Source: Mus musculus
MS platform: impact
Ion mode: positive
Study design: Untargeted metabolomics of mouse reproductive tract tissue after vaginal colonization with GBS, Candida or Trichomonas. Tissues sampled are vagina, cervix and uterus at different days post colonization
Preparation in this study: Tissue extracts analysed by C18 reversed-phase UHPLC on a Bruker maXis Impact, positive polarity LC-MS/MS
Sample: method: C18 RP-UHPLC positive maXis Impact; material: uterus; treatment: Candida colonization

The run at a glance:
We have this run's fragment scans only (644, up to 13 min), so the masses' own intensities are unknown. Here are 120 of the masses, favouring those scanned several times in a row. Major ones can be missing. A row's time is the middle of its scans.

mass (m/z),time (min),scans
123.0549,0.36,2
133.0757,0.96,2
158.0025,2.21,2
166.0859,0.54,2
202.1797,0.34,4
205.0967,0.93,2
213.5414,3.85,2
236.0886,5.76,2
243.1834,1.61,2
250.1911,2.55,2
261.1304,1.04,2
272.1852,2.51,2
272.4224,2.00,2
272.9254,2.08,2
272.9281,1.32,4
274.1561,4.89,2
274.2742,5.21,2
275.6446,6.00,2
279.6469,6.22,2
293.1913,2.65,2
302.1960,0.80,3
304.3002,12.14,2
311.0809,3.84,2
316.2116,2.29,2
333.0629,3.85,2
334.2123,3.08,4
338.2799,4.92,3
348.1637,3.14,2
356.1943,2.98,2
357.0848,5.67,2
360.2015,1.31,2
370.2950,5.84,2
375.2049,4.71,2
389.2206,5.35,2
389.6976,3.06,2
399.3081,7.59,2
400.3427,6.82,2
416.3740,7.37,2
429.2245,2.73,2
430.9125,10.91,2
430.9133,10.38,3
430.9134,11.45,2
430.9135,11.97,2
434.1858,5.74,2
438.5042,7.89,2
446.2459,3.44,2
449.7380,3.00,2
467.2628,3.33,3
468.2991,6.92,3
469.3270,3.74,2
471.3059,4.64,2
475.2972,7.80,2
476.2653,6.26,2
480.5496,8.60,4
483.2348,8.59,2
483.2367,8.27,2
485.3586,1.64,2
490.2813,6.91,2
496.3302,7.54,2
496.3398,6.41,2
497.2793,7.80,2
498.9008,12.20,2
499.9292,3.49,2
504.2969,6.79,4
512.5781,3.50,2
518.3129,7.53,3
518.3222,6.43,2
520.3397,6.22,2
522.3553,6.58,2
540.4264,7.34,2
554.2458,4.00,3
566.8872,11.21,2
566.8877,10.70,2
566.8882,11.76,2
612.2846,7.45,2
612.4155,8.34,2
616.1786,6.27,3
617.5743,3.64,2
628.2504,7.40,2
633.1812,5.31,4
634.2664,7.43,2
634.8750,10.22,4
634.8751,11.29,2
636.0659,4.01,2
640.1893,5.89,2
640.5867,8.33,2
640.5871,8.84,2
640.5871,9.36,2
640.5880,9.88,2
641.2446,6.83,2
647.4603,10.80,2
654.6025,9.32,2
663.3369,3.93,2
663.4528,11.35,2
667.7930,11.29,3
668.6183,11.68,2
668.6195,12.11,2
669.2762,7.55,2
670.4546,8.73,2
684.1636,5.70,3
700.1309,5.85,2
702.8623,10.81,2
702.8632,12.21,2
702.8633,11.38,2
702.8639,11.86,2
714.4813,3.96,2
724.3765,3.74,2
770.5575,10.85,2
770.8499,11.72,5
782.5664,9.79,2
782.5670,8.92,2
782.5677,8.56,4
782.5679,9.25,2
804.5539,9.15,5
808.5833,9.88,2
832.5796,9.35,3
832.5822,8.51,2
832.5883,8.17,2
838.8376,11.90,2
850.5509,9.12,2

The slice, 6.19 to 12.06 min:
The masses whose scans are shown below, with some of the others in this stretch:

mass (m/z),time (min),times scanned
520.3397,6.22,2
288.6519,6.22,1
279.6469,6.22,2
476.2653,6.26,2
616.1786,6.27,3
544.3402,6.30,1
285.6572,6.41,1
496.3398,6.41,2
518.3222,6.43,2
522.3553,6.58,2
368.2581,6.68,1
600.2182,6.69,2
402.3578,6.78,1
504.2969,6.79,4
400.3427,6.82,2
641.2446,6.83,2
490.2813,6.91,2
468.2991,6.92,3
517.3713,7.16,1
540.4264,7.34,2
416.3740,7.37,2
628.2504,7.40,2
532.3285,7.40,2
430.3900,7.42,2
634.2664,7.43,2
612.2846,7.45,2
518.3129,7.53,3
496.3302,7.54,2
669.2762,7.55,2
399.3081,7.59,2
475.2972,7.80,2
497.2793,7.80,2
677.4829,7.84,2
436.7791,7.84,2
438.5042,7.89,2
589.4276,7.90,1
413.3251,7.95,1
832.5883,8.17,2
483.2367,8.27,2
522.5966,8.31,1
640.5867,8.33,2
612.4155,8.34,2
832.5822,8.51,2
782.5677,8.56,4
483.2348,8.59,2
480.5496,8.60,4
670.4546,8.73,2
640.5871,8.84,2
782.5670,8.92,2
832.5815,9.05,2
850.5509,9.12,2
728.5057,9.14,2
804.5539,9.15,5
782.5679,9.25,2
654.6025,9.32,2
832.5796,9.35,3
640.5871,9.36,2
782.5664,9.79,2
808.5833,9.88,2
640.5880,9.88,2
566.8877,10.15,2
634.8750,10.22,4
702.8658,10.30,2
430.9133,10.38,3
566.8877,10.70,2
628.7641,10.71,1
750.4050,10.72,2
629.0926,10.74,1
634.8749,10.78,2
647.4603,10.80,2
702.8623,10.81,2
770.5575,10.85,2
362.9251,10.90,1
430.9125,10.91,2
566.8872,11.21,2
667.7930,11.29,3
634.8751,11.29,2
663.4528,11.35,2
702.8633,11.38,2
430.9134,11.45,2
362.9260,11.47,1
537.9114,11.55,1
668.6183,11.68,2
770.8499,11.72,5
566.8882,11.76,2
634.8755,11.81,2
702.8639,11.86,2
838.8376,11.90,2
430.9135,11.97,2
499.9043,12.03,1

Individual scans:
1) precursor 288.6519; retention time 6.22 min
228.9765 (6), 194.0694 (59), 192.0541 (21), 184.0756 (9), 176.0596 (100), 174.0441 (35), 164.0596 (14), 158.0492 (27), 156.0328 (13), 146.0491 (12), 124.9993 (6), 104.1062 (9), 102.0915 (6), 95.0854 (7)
Unassigned.

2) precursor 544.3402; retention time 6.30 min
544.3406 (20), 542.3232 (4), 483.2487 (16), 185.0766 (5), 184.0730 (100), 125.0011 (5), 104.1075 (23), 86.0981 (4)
Likely the lipid LPC 20:4 (C28H50NO7P, [M+H]+).
Annotated peaks: 544.3406: precursor | 184.0730: C5H15NO4P+ | 104.1075: C5H14NO+

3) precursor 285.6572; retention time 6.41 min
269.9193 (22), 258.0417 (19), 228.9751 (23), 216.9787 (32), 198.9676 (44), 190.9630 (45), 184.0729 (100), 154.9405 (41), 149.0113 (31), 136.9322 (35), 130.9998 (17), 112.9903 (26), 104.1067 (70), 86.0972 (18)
Reads as inorganic or metal-containing ion. A better scan would help confirm this.

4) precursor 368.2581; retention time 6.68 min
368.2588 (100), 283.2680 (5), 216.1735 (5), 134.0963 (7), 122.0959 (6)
Ion C24H34NO2+, likely [M+H]+ of C24H33NO2; structure open.
Possible structures for C24H33NO2 [M+H]+ (probability): 2-(2,4-ditert-butylphenoxy)-N-(3,5-dimethylphenyl)acetamide, Cc1cc(C)cc(NC(=O)COc2ccc(C(C)(C)C)cc2C(C)(C)C)c1, p=22% | CCC12CCC3C4CCC(=N)C=C4CC(C)C3C1C1CC1C21CCC(=O)O1, p=8% | 2-(2,4-ditert-butylphenoxy)-N-(3,4-dimethylphenyl)acetamide, Cc1ccc(NC(=O)COc2ccc(C(C)(C)C)cc2C(C)(C)C)cc1C, p=6% | 2-(2,4-ditert-butylphenoxy)-N-(2,3-dimethylphenyl)acetamide, Cc1cccc(NC(=O)COc2ccc(C(C)(C)C)cc2C(C)(C)C)c1C, p=6% | 2-(2,4-ditert-butylphenoxy)-N-(2,5-dimethylphenyl)acetamide, Cc1ccc(C)c(NC(=O)COc2ccc(C(C)(C)C)cc2C(C)(C)C)c1, p=4% | something else, p=54%
Annotated peaks: 368.2588: precursor | 216.1735: C15H22N+ (C9H12O2 lost) | 134.0963: C9H12N+ | 122.0959: C8H12N+

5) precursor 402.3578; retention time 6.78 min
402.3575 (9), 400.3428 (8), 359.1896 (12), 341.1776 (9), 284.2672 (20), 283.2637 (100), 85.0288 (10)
[M]+ of C23H48NO4; a weak lead is 2-hexadecanoyloxyethyl-bis(2-hydroxyethyl)-methylazanium, CCCCCCCCCCCCCCCC(=O)OCC[N+](C)(CCO)CCO or something close to it. A better scan would help confirm this.
Annotated peaks: 402.3575: precursor | 283.2637: C18H35O2+ (C5H13NO2 lost) | 85.0288: C4H5O2+

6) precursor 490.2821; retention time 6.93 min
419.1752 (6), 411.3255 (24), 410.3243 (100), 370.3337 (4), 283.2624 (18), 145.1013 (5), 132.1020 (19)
Ion C22H45NNaO7S+, likely [M+Na]+ of C22H45NO7S; structure open.
Possible structures for C22H45NO7S [M+Na]+ (probability): CCCCCCCCCCCCCCCC(=O)OCCN(CCO)CCOS(=O)(=O)O (in silico), p=20% | something else, p=80%
Annotated peaks: 410.3243: C22H45NNaO4+ (SO3 lost) | 283.2624: C18H35O2+ | 145.1013: C11H13+ | 132.1020: C6H14NO2+

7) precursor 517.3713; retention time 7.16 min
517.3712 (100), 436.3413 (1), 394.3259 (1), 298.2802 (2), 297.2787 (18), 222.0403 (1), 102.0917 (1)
Best ion formula, uncertain: C26H54NaO8+. This ion alone may not settle the call.
Annotated peaks: 517.3712: precursor | 297.2787: C19H37O2+

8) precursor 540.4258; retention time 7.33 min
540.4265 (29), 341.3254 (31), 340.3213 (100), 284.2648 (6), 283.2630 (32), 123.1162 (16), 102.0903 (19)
Ion C31H58NO6+, likely [M+H]+ of C31H57NO6; structure open. Likely class: Fatty Acyls.
Possible structures for C31H57NO6 [M+H]+ (probability): CCCCCCCCCCCCCCCC(=O)OCCN1C(C)(C)CC(OC(=O)CCC(=O)O)CC1(C)C (in silico), p=23% | something else, p=77%
Annotated peaks: 540.4265: precursor | 340.3213: C21H42NO2+ | 283.2630: C18H35O2+ | 123.1162: C9H15+ | 102.0903: C5H12NO+

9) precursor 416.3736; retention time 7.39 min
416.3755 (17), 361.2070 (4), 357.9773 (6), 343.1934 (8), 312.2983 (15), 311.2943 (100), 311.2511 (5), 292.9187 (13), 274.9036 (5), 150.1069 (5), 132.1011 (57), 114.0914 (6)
[M+H]+ of C24H49NO4; a weak lead is CCCCCCCCCCCCCCCCCC(=O)OCCN(CCO)CCO or something close to it. Likely class: Fatty Acyls. A better scan would help confirm this.
Annotated peaks: 416.3755: precursor | 311.2943: C20H39O2+ (C4H11NO2 lost) | 132.1011: C6H14NO2+ | 114.0914: C6H12NO+

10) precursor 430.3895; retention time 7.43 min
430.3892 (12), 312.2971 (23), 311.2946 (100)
[M]+ of C25H52NO4; a weak lead is bis(2-hydroxyethyl)-methyl-(2-octadecanoyloxyethyl)azanium, CCCCCCCCCCCCCCCCCC(=O)OCC[N+](C)(CCO)CCO or something close to it.
Annotated peaks: 430.3892: precursor | 311.2946: C20H39O2+ (C5H13NO2 lost)

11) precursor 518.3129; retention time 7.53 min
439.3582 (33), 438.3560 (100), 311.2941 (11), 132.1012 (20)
Ion C24H49NNaO7S+, likely [M+Na]+ of C24H49NO7S; structure open.
Possible structures for C24H49NO7S [M+Na]+ (probability): CCCCCCCCCCCCCCCCCC(=O)OCCN(CCO)CCOS(=O)(=O)O (in silico), p=21% | something else, p=79%
Annotated peaks: 438.3560: C24H49NNaO4+ (SO3 lost) | 311.2941: C20H39O2+ | 132.1012: C6H14NO2+

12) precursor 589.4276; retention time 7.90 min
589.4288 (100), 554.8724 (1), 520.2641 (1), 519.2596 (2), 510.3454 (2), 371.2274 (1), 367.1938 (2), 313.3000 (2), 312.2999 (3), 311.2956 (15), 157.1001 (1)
Best ion formula, uncertain: C32H61O9+. A better scan would help confirm this.
Possible structures for C32H62O10 [M+H-H2O]+ (probability): polysorbate 60, CCCCCCCCCCCCCCCCCC(=O)OCCOCC(OCCO)C1OCC(OCCO)C1OCCO, p=21% | something else, p=79%
Annotated peaks: 589.4288: precursor | 371.2274: C16H35O9+ | 367.1938: C16H31O9+ | 311.2956: C20H39O2+ | 157.1001: C12H13+

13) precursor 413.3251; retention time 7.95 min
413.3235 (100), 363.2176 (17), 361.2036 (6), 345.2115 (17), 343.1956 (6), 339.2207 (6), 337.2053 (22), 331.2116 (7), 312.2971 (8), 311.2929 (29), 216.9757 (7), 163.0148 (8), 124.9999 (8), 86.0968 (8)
Small ions: 86.0968 C5H12N+.

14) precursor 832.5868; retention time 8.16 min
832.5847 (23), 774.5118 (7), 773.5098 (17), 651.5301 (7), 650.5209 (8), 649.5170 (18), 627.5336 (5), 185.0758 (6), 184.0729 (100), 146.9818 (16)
Best ion formula, uncertain: C46H84NNaO8P+. Likely class: Glycerophospholipids.
Annotated peaks: 832.5847: precursor | 773.5098: C43H75NaO8P+ (C3H9N lost) | 146.9818: C2H5NaO4P+

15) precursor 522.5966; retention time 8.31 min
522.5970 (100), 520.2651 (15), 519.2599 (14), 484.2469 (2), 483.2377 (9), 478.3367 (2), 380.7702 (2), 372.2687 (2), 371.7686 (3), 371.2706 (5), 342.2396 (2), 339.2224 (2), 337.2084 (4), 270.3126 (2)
Best ion formula, uncertain: C36H76N+.

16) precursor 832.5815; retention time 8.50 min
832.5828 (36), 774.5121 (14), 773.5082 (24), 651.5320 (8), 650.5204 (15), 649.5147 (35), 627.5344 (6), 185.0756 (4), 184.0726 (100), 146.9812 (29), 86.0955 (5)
Best ion formula, uncertain: C46H84NNaO8P+. Likely class: Glycerophospholipids.
Annotated peaks: 832.5828: precursor | 774.5121: C43H76NaO8P+• | 773.5082: C43H75NaO8P+ (C3H9N lost) | 146.9812: C2H5NaO4P+ | 86.0955: C5H12N+

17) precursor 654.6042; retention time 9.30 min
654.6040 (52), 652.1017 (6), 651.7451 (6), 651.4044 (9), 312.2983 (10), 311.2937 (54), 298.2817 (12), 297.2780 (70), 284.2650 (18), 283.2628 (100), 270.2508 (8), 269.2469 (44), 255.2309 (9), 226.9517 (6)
Best ion formula, uncertain: C40H80NO5+.
Annotated peaks: 654.6040: precursor | 311.2937: C20H39O2+ | 297.2780: C19H37O2+ | 283.2628: C18H35O2+ | 269.2469: C17H33O2+ | 255.2309: C16H31O2+

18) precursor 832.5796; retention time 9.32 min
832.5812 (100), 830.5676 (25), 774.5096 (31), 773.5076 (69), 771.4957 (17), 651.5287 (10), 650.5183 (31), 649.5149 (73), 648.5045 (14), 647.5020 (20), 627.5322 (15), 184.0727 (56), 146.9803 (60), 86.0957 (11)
Best ion formula, uncertain: C46H84NNaO8P+. Likely class: Glycerophospholipids.
Annotated peaks: 832.5812: precursor | 773.5076: C43H75NaO8P+ (C3H9N lost) | 648.5045: C37H72NNaO4P+ (C9H12O4 lost) | 86.0957: C5H12N+

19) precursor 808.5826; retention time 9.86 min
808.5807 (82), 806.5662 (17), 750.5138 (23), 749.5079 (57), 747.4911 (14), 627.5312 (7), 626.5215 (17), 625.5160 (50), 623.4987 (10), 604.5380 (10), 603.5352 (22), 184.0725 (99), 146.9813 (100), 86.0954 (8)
Neutral losses: C3H9N to 749.5079. Small ions: 86.0954 C5H12N+. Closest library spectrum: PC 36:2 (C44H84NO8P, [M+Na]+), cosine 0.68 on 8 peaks; too weak to name it.

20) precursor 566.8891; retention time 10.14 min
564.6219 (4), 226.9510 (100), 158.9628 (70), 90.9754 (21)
Reads as salt cluster ion.

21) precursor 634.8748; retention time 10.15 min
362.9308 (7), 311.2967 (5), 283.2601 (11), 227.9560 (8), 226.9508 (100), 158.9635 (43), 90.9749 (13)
Reads as salt cluster ion.

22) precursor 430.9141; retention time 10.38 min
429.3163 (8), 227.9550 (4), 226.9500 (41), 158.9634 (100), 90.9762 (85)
Reads as salt cluster ion.

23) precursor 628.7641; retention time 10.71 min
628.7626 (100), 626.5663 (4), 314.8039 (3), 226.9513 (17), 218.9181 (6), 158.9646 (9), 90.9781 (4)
Reads as inorganic or metal-containing ion.

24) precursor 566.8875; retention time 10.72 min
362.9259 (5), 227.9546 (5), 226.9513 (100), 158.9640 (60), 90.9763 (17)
Reads as salt cluster ion.

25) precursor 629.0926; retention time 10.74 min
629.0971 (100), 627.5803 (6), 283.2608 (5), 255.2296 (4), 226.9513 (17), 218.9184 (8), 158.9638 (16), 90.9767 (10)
Reads as inorganic or metal-containing ion.

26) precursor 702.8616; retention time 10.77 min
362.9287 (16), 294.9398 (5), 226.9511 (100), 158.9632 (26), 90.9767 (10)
Reads as salt cluster ion. A better scan would help confirm this.

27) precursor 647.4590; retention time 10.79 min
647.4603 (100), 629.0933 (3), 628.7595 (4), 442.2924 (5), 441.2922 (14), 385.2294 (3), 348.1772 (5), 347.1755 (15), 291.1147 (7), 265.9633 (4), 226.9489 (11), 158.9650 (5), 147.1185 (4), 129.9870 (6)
Ion C42H64O3P+, likely [M+H]+ of C42H63O3P; structure open.

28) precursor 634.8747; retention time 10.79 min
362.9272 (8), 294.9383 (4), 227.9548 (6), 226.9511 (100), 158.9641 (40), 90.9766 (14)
Reads as salt cluster ion.

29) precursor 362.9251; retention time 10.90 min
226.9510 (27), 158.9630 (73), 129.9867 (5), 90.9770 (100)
Reads as salt cluster ion.

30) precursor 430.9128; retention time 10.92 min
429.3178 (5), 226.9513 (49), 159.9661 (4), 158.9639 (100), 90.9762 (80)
Reads as salt cluster ion.

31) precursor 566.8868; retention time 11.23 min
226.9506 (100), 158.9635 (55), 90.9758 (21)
Reads as salt cluster ion.

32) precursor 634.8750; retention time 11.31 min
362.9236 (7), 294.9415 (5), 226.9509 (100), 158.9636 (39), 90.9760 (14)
Reads as salt cluster ion.

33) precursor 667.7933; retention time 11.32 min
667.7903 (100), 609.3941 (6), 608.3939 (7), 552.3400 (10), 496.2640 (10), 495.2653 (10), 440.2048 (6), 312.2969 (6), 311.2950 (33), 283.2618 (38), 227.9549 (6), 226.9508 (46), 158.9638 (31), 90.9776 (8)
Reads as inorganic or metal-containing ion.

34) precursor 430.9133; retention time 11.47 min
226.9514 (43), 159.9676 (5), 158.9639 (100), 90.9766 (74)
Reads as salt cluster ion.

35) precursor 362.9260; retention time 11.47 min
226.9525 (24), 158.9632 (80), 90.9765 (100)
Reads as salt cluster ion.

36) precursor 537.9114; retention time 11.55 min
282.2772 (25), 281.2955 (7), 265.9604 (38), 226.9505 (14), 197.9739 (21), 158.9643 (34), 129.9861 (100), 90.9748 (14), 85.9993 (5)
Reads as inorganic or metal-containing ion.

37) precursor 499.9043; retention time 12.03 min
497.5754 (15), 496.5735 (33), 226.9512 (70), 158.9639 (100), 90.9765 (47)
Reads as inorganic or metal-containing ion.

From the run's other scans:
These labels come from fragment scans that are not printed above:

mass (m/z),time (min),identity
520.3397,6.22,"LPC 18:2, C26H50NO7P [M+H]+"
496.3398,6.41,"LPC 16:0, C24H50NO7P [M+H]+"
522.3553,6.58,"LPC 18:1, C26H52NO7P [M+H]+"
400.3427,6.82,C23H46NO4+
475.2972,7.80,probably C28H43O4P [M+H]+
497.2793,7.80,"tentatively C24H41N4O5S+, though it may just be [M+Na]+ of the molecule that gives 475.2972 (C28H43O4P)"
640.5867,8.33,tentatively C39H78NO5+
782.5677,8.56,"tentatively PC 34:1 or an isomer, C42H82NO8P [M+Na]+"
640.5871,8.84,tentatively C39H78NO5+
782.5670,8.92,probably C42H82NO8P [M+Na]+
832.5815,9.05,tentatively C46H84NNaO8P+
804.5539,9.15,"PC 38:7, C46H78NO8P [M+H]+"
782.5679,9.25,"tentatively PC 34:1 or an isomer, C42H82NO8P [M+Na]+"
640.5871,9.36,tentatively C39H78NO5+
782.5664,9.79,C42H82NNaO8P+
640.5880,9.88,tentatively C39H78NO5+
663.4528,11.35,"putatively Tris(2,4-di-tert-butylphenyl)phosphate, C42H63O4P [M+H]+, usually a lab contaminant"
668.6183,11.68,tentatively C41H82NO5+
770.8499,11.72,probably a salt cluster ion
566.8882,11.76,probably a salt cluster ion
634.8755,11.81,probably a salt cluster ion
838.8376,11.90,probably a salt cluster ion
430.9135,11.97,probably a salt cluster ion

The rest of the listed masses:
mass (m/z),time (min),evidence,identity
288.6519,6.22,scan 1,not assigned
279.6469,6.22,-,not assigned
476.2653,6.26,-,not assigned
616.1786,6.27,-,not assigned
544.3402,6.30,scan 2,"likely LPC 20:4, C28H50NO7P [M+H]+"
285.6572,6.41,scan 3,probably an inorganic or metal-containing ion
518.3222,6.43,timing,probably [M+Na]+ of the molecule that gives 496.3398 (LPC 16:0)
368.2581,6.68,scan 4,probably C24H33NO2 [M+H]+
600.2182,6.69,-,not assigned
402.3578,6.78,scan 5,"tentatively 2-hexadecanoyloxyethyl-bis(2-hydroxyethyl)-methylazanium or an isomer, C23H48NO4 [M]+, usually a lab contaminant"
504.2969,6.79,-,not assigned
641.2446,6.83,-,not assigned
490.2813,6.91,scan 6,probably C22H45NO7S [M+Na]+
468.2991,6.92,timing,probably [M+H]+ of the molecule that gives 490.2813 (C22H45NO7S)
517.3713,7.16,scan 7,tentatively C26H54NaO8+
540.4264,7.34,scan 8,probably C31H57NO6 [M+H]+
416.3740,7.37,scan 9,"tentatively CCCCCCCCCCCCCCCCCC(=O)OCCN(CCO)CCO or an isomer, C24H49NO4 [M+H]+, usually a lab contaminant"
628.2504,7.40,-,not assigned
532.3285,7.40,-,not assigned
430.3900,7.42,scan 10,"tentatively bis(2-hydroxyethyl)-methyl-(2-octadecanoyloxyethyl)azanium or an isomer, C25H52NO4 [M]+, usually a lab contaminant"
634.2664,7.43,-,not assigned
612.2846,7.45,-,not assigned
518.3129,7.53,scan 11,probably C24H49NO7S [M+Na]+
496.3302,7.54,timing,probably [M+H]+ of the molecule that gives 518.3129 (C24H49NO7S)
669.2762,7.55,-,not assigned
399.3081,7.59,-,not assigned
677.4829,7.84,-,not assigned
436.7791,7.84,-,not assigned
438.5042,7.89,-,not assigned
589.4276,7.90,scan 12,tentatively C32H61O9+
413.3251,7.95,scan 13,not assigned
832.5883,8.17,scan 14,tentatively C46H84NNaO8P+
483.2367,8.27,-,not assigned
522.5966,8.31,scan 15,tentatively C36H76N+
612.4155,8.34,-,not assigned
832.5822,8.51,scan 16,tentatively C46H84NNaO8P+
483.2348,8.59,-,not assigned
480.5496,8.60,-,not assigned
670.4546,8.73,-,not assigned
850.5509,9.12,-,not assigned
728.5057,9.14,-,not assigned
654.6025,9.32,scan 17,tentatively C40H80NO5+
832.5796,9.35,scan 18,tentatively C46H84NNaO8P+
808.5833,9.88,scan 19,not assigned
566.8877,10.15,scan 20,probably a salt cluster ion
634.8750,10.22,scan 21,probably a salt cluster ion
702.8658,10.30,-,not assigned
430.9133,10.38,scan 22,probably a salt cluster ion
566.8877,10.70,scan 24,probably a salt cluster ion
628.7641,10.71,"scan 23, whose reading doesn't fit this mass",not assigned
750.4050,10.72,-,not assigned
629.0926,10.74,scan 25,probably an inorganic or metal-containing ion
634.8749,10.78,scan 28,probably a salt cluster ion
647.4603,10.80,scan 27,probably C42H63O3P [M+H]+
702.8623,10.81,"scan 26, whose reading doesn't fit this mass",not assigned
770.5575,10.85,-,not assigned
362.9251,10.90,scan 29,probably a salt cluster ion
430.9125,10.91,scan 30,probably a salt cluster ion
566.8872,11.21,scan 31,probably a salt cluster ion
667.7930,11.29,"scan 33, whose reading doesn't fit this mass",not assigned
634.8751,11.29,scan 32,probably a salt cluster ion
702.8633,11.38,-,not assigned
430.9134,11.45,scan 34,probably a salt cluster ion
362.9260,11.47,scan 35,probably a salt cluster ion
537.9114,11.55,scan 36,probably an inorganic or metal-containing ion
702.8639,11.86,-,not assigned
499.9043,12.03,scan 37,probably an inorganic or metal-containing ion

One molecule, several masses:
- At 6.41 min, 2 masses probably come from one molecule, LPC 16:0 (C24H50NO7P): 496.3398 [M+H]+ and 518.3222 [M+Na]+.
- At 6.91 min, 2 masses probably come from one molecule, C22H45NO7S: 490.2813 [M+Na]+ and 468.2991 [M+H]+.
- At 7.53 min, 2 masses probably come from one molecule, C24H49NO7S: 518.3129 [M+Na]+ and 496.3302 [M+H]+.